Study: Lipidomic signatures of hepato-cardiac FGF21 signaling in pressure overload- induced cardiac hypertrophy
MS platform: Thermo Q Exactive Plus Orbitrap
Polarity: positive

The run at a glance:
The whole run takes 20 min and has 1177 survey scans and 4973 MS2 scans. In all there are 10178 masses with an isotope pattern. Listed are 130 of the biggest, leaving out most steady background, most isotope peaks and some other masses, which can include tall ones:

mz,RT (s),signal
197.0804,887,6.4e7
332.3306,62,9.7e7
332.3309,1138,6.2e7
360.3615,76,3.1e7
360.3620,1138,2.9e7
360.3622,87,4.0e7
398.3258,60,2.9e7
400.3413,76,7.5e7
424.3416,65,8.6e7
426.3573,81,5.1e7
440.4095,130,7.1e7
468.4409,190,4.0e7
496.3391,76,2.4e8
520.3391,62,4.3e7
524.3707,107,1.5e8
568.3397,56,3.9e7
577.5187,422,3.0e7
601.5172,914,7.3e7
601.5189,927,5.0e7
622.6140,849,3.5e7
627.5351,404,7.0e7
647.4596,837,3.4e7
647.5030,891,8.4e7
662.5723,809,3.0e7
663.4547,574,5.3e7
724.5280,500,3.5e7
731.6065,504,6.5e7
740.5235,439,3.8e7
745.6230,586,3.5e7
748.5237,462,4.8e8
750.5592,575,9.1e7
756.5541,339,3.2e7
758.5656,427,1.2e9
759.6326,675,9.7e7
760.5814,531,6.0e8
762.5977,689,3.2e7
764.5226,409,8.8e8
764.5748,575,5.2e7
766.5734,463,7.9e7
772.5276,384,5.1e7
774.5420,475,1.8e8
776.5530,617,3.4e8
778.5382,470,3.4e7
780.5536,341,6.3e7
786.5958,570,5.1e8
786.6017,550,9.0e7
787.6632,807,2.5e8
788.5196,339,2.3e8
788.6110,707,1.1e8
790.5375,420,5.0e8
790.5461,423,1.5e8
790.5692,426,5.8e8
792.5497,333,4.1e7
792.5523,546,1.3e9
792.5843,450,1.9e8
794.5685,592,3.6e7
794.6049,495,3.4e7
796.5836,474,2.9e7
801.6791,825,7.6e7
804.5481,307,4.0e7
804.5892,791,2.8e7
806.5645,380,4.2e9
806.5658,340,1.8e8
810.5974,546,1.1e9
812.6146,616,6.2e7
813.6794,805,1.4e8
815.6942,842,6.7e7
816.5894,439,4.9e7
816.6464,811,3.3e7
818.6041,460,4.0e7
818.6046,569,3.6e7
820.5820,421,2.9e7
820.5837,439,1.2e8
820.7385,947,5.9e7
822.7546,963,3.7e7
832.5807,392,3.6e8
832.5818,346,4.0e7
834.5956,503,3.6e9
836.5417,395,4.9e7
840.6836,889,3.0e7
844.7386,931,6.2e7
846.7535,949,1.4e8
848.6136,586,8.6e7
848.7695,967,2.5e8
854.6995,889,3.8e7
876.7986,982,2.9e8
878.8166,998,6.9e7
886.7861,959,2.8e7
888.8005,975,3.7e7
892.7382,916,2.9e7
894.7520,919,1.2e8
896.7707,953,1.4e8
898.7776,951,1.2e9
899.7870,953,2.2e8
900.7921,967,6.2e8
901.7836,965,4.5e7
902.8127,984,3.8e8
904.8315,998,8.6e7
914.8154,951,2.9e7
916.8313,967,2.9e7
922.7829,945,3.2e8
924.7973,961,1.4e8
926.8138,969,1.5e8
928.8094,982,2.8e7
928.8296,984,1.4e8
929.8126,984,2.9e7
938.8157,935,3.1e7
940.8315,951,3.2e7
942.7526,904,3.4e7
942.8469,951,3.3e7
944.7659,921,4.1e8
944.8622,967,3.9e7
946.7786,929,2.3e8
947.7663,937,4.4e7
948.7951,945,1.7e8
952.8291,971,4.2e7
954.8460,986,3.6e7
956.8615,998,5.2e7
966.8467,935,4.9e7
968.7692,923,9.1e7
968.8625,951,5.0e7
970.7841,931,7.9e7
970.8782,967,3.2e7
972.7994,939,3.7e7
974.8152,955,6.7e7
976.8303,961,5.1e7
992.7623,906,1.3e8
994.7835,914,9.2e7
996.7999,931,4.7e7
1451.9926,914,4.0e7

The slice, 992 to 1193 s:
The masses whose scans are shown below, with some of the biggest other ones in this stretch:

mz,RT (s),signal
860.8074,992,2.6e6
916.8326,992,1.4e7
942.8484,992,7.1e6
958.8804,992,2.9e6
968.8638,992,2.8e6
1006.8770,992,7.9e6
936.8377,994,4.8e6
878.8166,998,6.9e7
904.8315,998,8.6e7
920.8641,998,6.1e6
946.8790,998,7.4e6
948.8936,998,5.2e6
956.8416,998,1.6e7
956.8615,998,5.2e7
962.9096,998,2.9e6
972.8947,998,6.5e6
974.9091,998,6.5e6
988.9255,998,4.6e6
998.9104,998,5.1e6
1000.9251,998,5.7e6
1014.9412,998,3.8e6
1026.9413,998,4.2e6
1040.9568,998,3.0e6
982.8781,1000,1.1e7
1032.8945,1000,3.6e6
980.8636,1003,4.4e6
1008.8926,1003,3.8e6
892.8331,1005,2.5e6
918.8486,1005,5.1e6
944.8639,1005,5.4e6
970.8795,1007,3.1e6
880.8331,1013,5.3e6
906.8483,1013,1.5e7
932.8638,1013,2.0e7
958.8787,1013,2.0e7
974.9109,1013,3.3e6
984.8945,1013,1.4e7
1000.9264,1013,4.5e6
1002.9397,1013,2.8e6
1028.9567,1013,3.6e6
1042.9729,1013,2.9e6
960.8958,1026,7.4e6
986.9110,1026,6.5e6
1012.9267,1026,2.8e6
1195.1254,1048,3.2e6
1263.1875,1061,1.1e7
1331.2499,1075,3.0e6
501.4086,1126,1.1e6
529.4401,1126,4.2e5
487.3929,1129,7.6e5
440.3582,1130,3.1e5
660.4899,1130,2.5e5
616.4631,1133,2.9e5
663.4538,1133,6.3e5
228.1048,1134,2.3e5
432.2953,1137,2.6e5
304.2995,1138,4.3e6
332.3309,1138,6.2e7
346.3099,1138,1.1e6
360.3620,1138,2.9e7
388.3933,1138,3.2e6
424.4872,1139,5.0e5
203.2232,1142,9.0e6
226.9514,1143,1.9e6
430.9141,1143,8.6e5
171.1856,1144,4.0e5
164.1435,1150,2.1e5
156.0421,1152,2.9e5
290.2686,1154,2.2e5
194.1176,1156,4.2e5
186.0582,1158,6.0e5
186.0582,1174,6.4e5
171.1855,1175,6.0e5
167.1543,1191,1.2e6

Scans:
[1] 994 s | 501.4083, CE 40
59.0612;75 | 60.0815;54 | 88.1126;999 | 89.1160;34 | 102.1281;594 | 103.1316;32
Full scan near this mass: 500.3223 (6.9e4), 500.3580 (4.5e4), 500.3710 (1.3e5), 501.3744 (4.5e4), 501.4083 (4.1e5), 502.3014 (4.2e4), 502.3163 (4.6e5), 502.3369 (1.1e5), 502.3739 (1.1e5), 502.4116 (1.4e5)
Ion formula probably C24H57N2O8+. This ion alone may not settle the call.
Peak assignments:
  59.0612: C2H7N2+
  60.0815: C3H10N+
  88.1126: C5H14N+
  102.1281: C6H16N+

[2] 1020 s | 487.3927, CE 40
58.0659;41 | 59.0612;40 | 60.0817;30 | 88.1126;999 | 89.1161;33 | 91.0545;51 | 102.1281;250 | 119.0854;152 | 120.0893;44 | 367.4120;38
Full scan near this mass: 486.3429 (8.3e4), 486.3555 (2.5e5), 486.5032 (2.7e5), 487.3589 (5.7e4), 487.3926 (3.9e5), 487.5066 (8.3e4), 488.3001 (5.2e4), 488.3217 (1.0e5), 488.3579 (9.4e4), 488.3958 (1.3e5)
Formula candidates: C27H55N2O3S+, score 0.43. Small ions: 119.0854 C9H11+, 102.1281 C6H16N+, 91.0545 C7H7+, 88.1126 C5H14N+.

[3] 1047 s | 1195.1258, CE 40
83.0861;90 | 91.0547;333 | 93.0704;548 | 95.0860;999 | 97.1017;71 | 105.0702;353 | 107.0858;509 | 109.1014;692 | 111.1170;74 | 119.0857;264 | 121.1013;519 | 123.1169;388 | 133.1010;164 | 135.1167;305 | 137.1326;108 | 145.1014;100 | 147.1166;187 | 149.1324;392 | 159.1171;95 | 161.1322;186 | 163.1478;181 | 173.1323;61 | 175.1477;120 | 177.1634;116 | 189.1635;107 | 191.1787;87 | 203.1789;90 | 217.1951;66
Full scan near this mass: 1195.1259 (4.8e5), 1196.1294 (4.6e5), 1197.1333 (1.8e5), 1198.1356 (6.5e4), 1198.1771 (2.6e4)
Small ions: 173.1323 C13H17+, 159.1171 C12H15+, 149.1324 C11H17+, 147.1166 C11H15+, 145.1014 C11H13+, 137.1326 C10H17+, 135.1167 C10H15+, 133.1010 C10H13+, 123.1169 C9H15+, 121.1013 C9H13+, 119.0857 C9H11+, 111.1170 C8H15+, 109.1014 C8H13+, 107.0858 C8H11+, 105.0702 C8H9+, 97.1017 C7H13+, 95.0860 C7H11+, 93.0704 C7H9+, 91.0547 C7H7+, 83.0861 C6H11+.

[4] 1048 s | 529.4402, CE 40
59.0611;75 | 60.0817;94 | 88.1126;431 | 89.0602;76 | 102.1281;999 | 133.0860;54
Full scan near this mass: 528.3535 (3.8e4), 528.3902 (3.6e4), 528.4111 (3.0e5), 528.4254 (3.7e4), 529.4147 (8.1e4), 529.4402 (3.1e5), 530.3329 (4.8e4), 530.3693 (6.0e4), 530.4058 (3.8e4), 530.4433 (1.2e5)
Small ions: 102.1281 C6H16N+, 89.0602 C4H9O2+, 88.1126 C5H14N+, 60.0817 C3H10N+, 59.0611 C2H7N2+.

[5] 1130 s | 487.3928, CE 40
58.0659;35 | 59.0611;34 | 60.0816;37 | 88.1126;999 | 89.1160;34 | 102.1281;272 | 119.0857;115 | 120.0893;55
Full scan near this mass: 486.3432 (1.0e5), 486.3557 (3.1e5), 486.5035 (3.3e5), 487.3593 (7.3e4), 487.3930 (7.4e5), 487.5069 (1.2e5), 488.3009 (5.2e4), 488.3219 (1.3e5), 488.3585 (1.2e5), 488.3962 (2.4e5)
Formula candidates: C27H55N2O3S+, score 0.41. Small ions: 119.0857 C9H11+, 102.1281 C6H16N+, 88.1126 C5H14N+.

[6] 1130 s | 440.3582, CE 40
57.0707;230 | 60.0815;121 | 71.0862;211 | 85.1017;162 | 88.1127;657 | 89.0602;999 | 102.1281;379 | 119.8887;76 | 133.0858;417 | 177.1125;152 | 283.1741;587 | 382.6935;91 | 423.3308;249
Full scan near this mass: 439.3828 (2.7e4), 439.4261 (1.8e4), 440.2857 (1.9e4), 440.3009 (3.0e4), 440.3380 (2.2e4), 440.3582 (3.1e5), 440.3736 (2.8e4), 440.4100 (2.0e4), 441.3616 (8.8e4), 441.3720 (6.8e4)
Ion formula probably C22H50NO7+.
Peak assignments:
  57.0707: C4H9+
  71.0862: C5H11+
  85.1017: C6H13+
  89.0602: C4H9O2+
  133.0858: C6H13O3+
  177.1125: C8H17O4+
  423.3308: C22H47O7+ loss of NH3

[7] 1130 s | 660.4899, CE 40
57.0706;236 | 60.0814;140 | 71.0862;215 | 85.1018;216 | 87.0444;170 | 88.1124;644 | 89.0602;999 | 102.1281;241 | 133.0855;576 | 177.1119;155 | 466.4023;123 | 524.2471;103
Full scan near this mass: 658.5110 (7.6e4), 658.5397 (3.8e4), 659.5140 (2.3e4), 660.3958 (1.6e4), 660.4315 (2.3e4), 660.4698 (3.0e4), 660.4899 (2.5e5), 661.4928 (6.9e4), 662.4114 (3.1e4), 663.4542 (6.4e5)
Ion formula C32H70NO12+; adduct and structure open. Class: Organooxygen compounds. A better scan would help confirm this.
Peak assignments:
  57.0706: C4H9+
  71.0862: C5H11+
  85.1018: C6H13+
  87.0444: C4H7O2+
  89.0602: C4H9O2+
  133.0855: C6H13O3+
  177.1119: C8H17O4+

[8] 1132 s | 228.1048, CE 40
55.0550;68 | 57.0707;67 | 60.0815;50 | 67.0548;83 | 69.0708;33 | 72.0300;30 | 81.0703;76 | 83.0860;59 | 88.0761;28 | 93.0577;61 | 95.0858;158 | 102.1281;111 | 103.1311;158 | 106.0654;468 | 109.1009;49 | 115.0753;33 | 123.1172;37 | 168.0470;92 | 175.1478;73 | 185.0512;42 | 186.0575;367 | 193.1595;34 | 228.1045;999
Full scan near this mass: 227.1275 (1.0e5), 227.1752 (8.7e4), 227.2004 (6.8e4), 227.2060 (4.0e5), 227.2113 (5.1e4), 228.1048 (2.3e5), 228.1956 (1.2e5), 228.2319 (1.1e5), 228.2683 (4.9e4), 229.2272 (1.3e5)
Ion formula probably C11H18NO2S+. This spectrum alone may not be enough to confirm it. The spectrum may be mixed.
Peak assignments:
  55.0550: C4H7+
  57.0707: C4H9+
  60.0815: C3H10N+
  67.0548: C5H7+
  69.0708: C5H9+
  81.0703: C6H9+
  83.0860: C6H11+
  88.0761: C4H10NO+
  93.0577: C6H7N+•
  95.0858: C7H11+
  106.0654: C7H8N+
  109.1009: C8H13+
  115.0753: C6H11O2+
  123.1172: C9H15+
  228.1045: C11H18NO2S+ (precursor)

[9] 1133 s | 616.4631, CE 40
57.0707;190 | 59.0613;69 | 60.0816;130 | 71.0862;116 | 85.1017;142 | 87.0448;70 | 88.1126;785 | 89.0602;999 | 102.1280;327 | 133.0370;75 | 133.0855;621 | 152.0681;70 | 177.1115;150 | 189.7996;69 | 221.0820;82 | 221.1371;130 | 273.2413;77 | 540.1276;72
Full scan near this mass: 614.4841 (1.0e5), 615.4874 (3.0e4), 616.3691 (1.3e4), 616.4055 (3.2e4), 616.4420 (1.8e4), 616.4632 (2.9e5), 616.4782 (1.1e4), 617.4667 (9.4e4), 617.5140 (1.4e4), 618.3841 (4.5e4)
Ion formula probably C30H66NO11+.
Peak assignments:
  57.0707: C4H9+
  71.0862: C5H11+
  85.1017: C6H13+
  87.0448: C4H7O2+
  89.0602: C4H9O2+
  133.0855: C6H13O3+
  221.0820: C12H13O4+

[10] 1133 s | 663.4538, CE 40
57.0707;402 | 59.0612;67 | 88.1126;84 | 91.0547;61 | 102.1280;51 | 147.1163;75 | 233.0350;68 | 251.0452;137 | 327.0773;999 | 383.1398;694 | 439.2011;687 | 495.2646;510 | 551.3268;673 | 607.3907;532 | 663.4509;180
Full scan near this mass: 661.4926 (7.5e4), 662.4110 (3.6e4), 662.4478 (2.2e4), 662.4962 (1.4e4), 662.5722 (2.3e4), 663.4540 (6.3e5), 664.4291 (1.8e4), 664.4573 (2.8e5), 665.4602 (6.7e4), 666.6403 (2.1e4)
Small ions: 102.1280 C6H16N+, 91.0547 C7H7+, 88.1126 C5H14N+, 59.0612 C2H7N2+, 57.0707 C4H9+.

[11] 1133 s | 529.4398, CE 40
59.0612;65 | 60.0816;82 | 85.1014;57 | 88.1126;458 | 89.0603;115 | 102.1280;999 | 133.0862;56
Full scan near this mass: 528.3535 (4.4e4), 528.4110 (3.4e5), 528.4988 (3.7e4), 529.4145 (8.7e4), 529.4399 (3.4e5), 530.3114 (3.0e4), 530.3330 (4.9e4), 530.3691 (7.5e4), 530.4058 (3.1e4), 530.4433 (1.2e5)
Formula candidates: C30H61N2O3S+, score 0.39. Small ions: 102.1280 C6H16N+, 89.0603 C4H9O2+, 88.1126 C5H14N+, 85.1014 C6H13+, 60.0816 C3H10N+, 59.0612 C2H7N2+.

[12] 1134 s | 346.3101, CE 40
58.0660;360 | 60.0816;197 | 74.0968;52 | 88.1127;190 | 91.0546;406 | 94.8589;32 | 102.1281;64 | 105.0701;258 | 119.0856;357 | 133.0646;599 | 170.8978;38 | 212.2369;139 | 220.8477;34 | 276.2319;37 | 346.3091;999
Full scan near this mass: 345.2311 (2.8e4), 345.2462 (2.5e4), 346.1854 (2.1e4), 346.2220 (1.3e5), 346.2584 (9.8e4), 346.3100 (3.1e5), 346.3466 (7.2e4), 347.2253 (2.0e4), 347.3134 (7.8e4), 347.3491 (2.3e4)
Formula candidates: C23H40NO+, score 0.94. Top candidate: [M+H]+ of C23H39NO. Under C23H40NO+: fragments: 276.2319 C18H30NO+, 212.2369 C14H30N+, 133.0646 C9H9O+, 119.0856 C9H11+, 105.0701 C8H9+, 102.1281 C6H16N+, 91.0546 C7H7+, 88.1127 C5H14N+, 74.0968 C4H12N+, 60.0816 C3H10N+, 58.0660 C3H8N+. The spectrum may be mixed.

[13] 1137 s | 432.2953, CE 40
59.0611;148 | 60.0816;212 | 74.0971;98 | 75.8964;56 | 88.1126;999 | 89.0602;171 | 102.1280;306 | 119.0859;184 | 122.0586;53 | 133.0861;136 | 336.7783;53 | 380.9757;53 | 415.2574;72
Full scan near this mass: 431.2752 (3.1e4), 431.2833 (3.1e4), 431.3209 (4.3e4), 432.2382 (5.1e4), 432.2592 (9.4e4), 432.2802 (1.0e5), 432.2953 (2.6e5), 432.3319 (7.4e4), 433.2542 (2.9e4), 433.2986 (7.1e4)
Formula candidates: C22H42NO7+, score 0.60. Under C22H42NO7+: peaks explained: 133.0861 C6H13O3+, 119.0859 C9H11+, 102.1280 C6H16N+, 89.0602 C4H9O2+, 88.1126 C5H14N+, 74.0971 C4H12N+, 60.0816 C3H10N+. The spectrum may be mixed.

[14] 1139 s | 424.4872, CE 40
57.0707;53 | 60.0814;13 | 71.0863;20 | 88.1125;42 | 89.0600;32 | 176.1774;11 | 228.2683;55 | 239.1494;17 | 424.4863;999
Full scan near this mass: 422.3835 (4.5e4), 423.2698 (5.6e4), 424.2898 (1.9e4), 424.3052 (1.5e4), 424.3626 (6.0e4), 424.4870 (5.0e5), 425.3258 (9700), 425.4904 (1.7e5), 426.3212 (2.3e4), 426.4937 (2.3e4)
Ion formula probably C29H62N+. This spectrum alone may not be enough to confirm it.
Peak assignments:
  57.0707: C4H9+
  60.0814: C3H10N+
  71.0863: C5H11+
  88.1125: C5H14N+
  228.2683: C15H34N+
  424.4863: C29H62N+ (precursor)

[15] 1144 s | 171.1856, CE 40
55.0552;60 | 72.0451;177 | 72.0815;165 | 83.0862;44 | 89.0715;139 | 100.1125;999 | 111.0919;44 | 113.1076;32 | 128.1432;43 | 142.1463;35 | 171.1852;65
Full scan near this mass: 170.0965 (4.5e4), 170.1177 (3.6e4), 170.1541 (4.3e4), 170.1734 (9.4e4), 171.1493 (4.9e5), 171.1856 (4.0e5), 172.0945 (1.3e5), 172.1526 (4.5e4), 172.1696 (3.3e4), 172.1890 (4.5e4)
C10H23N2+; most likely C10H22N2 as [M+H]+. No structure assigned. The spectrum may be mixed.
Peak assignments:
  55.0552: C4H7+
  72.0815: C4H10N+ loss of C6H13N
  83.0862: C6H11+ loss of C4H12N2
  100.1125: C6H14N+ loss of C4H9N
  128.1432: C8H18N+ loss of C2H5N
  171.1852: C10H23N2+ (precursor)

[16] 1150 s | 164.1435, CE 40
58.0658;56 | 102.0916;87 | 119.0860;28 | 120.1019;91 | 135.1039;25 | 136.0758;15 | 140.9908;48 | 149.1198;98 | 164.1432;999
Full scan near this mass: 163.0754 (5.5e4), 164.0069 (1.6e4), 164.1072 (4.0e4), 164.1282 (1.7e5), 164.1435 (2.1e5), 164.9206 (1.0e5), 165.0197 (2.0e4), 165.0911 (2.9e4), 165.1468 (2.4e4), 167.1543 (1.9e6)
Ion formula probably C11H18N+. The spectrum may be mixed.

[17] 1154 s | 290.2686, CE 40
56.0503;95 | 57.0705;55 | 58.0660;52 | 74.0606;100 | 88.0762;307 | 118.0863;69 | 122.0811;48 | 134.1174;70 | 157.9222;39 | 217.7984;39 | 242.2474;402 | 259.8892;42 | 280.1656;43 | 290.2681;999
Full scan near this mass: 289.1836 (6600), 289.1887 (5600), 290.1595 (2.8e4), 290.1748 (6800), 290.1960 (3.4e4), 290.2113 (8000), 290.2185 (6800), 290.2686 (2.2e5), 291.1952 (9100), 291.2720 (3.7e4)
[M+H]+ of C16H35NO3; a weak lead is N,N-bis(2-hydroxyethyl)dodecan-1-amine oxide, CCCCCCCCCCCC[N+]([O-])(CCO)CCO or something close to it.
Peak assignments:
  56.0503: C3H6N+
  57.0705: C4H9+
  58.0660: C3H8N+
  74.0606: C3H8NO+
  88.0762: C4H10NO+
  118.0863: C5H12NO2+
  122.0811: C4H12NO3+
  134.1174: C6H16NO2+
  242.2474: C15H32NO+ loss of CH4O2
  290.2681: C16H36NO3+ (precursor)

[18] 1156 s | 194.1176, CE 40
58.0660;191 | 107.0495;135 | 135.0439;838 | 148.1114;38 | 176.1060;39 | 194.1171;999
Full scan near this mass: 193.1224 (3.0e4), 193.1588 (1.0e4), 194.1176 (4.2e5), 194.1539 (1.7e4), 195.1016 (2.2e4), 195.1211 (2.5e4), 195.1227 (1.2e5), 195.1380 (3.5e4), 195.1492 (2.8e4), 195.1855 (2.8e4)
Tentatively (4-carboxyphenyl)methyl-trimethylazanium, C[N+](C)(C)Cc1ccc(C(=O)O)cc1 (C11H16NO2, [M]+).
Peak assignments:
  58.0660: C3H8N+
  107.0495: C7H7O+ loss of C4H9NO
  135.0439: C8H7O2+ loss of C3H9N
  194.1171: C11H16NO2+ (precursor)
Possible structures for C11H16NO2 [M]+ (probability):
  (4-carboxyphenyl)methyl-trimethylazanium, C[N+](C)(C)Cc1ccc(C(=O)O)cc1, p=0.58
  (3-carboxyphenyl)methyl-trimethylazanium, C[N+](C)(C)Cc1cccc(C(=O)O)c1, p=0.06
  not listed, p=0.36

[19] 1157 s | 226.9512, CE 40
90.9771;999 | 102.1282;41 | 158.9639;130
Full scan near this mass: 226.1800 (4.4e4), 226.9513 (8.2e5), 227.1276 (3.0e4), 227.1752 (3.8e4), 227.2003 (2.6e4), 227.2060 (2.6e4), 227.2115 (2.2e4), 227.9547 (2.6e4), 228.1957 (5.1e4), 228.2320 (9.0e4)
Likely salt cluster ion.

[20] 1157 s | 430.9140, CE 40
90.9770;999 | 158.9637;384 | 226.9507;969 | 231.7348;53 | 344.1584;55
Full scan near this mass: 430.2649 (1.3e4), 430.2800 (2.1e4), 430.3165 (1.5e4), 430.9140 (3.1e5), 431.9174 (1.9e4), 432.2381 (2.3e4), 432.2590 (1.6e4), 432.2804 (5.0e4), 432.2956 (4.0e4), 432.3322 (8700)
Likely salt cluster ion.

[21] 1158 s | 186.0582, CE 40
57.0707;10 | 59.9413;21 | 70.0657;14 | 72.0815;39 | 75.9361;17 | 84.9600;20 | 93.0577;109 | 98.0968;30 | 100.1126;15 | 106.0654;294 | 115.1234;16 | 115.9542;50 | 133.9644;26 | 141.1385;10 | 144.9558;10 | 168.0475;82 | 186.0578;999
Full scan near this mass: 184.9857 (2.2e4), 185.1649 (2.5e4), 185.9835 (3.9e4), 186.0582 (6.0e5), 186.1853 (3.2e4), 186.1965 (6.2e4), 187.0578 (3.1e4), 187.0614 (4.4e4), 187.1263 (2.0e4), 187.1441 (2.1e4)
Ion formula probably C8H12NO2S+. This spectrum alone may not be enough to confirm it.
Peak assignments:
  70.0657: C4H8N+
  72.0815: C4H10N+
  93.0577: C6H7N+•
  98.0968: C6H12N+ loss of C2O2S
  106.0654: C7H8N+ loss of CH4O2S
  168.0475: C8H10NOS+ loss of H2O
  186.0578: C8H12NO2S+ (precursor)

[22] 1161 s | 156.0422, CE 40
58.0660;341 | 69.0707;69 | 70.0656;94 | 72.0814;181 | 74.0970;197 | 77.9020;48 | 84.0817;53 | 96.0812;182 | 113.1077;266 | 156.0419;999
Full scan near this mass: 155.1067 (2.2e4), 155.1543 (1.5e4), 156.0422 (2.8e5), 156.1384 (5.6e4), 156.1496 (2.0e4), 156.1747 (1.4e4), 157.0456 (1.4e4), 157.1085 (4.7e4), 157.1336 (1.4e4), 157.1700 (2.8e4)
Ion formula probably C5H11KNO2+. This spectrum alone may not be enough to confirm it.
Peak assignments:
  58.0660: C3H8N+ loss of C2H3KO2
  69.0707: C5H9+ loss of H2KNO2
  70.0656: C4H8N+ loss of CH3KO2
  72.0814: C4H10N+ loss of CHKO2
  156.0419: C5H11KNO2+ (precursor)

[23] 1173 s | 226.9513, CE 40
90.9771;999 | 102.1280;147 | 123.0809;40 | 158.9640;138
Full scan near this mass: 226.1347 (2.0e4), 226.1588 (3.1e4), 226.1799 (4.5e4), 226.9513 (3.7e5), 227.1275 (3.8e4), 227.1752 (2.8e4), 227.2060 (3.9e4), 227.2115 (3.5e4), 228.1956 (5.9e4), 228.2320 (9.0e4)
Likely salt cluster ion.

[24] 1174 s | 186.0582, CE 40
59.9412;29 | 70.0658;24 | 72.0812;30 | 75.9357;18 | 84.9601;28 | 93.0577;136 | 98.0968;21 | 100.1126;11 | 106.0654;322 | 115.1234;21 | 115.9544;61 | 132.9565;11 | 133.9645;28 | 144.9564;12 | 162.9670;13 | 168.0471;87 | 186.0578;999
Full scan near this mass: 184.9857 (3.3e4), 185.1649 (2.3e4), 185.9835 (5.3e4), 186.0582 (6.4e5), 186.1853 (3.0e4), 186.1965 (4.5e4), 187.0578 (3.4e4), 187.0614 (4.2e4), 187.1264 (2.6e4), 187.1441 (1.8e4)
Ion formula probably C8H12NO2S+. This spectrum alone may not be enough to confirm it.
Peak assignments:
  70.0658: C4H8N+
  72.0812: C4H10N+
  93.0577: C6H7N+•
  98.0968: C6H12N+ loss of C2O2S
  106.0654: C7H8N+ loss of CH4O2S
  186.0578: C8H12NO2S+ (precursor)

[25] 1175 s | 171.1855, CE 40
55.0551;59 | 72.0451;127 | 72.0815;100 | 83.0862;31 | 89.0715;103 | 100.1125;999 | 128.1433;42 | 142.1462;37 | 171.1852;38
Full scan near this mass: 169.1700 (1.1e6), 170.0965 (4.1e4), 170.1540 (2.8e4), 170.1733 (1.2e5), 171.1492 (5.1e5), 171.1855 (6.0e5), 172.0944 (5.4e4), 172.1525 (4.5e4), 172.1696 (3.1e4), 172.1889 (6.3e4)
C10H23N2+; most likely C10H22N2 as [M+H]+. No structure assigned. The spectrum may be mixed.
Peak assignments:
  55.0551: C4H7+
  72.0815: C4H10N+ loss of C6H13N
  100.1125: C6H14N+ loss of C4H9N
  128.1433: C8H18N+ loss of C2H5N
  171.1852: C10H23N2+ (precursor)

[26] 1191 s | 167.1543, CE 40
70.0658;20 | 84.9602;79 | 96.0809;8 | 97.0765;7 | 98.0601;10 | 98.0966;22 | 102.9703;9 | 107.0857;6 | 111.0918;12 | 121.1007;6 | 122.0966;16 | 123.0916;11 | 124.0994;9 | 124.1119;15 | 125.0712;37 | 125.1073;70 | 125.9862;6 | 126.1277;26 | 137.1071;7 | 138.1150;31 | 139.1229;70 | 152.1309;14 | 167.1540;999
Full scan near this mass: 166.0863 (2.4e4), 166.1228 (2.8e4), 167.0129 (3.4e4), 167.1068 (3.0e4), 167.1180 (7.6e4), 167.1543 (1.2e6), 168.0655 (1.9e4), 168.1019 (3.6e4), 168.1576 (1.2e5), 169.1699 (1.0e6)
Ion formula C10H19N2+; adduct and structure open.
Peak assignments:
  70.0658: C4H8N+ loss of C6H11N
  96.0809: C6H10N+ loss of C4H9N
  97.0765: C5H9N2+ loss of C5H10
  98.0966: C6H12N+ loss of C4H7N
  107.0857: C8H11+ loss of C2H8N2
  111.0918: C6H11N2+ loss of C4H8
  121.1007: C9H13+ loss of CH6N2
  122.0966: C8H12N+ loss of C2H7N
  123.0916: C7H11N2+ loss of C3H8
  124.1119: C8H14N+ loss of C2H5N
  125.1073: C7H13N2+ loss of C3H6
  126.1277: C8H16N+ loss of C2H3N
  137.1071: C8H13N2+ loss of C2H6
  139.1229: C8H15N2+ loss of C2H4
  167.1540: C10H19N2+ (precursor)

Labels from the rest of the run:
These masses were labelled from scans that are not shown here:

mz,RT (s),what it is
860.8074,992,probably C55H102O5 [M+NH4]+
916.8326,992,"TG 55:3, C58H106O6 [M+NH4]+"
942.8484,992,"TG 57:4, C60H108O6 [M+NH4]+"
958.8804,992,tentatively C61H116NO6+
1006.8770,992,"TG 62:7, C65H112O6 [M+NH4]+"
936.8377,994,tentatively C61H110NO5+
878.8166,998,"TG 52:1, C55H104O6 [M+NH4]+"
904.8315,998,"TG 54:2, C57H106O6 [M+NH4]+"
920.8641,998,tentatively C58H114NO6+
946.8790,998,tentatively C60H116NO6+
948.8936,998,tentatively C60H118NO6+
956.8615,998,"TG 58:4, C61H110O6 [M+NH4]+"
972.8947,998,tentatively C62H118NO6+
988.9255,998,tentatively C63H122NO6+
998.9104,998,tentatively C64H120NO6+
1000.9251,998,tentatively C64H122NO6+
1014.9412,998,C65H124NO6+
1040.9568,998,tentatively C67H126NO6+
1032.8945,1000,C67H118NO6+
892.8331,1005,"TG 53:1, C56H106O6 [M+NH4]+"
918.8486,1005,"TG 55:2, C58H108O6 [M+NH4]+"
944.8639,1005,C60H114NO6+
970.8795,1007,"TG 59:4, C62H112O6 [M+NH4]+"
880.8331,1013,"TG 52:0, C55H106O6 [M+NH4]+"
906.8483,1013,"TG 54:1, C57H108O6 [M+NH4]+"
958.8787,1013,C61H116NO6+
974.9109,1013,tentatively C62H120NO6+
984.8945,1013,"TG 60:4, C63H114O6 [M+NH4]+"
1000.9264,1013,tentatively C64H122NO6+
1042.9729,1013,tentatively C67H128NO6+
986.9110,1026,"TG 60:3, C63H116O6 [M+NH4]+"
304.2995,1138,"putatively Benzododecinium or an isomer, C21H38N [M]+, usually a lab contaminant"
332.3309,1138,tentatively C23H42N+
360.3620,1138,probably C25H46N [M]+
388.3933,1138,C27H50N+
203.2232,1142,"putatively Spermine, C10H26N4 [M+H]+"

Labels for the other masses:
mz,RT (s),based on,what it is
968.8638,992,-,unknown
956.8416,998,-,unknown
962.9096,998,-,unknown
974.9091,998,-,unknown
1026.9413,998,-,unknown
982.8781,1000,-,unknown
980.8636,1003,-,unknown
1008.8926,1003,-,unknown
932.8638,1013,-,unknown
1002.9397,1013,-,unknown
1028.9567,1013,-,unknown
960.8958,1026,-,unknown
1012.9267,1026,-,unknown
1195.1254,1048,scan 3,unknown
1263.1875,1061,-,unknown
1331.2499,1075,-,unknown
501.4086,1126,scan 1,tentatively C24H57N2O8+
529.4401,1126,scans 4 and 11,unknown
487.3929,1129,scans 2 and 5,unknown
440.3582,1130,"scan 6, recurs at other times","tentatively C22H50NO7+ (perhaps background, or a peak's tail)"
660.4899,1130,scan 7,probably C32H70NO12+
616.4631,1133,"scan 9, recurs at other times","tentatively C30H66NO11+ (perhaps background, or a peak's tail)"
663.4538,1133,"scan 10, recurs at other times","unknown (perhaps background, or a peak's tail)"
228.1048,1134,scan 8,tentatively C11H18NO2S+ (the spectrum may be mixed)
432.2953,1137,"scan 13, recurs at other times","unknown (perhaps background, or a peak's tail)"
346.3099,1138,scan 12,unknown
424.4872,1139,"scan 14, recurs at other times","tentatively C29H62N+ (perhaps background, or a peak's tail)"
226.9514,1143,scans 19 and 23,probably a salt cluster ion
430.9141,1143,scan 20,probably a salt cluster ion
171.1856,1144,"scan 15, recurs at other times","probably C10H22N2 [M+H]+ (the spectrum may be mixed) (perhaps background, or a peak's tail)"
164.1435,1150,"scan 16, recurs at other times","tentatively C11H18N+ (the spectrum may be mixed) (perhaps background, or a peak's tail)"
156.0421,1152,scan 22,tentatively C5H11KNO2+
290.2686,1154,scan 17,"tentatively N,N-bis(2-hydroxyethyl)dodecan-1-amine oxide or an isomer, C16H35NO3 [M+H]+, usually a lab contaminant"
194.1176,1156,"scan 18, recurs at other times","tentatively (4-carboxyphenyl)methyl-trimethylazanium, C11H16NO2 [M]+, usually a lab contaminant (perhaps background, or a peak's tail)"
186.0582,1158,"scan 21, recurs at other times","tentatively C8H12NO2S+ (perhaps background, or a peak's tail)"
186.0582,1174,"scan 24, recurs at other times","tentatively C8H12NO2S+ (perhaps background, or a peak's tail)"
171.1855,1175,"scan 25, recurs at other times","probably C10H22N2 [M+H]+ (the spectrum may be mixed) (perhaps background, or a peak's tail)"
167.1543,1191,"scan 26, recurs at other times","C10H19N2+ (perhaps background, or a peak's tail)"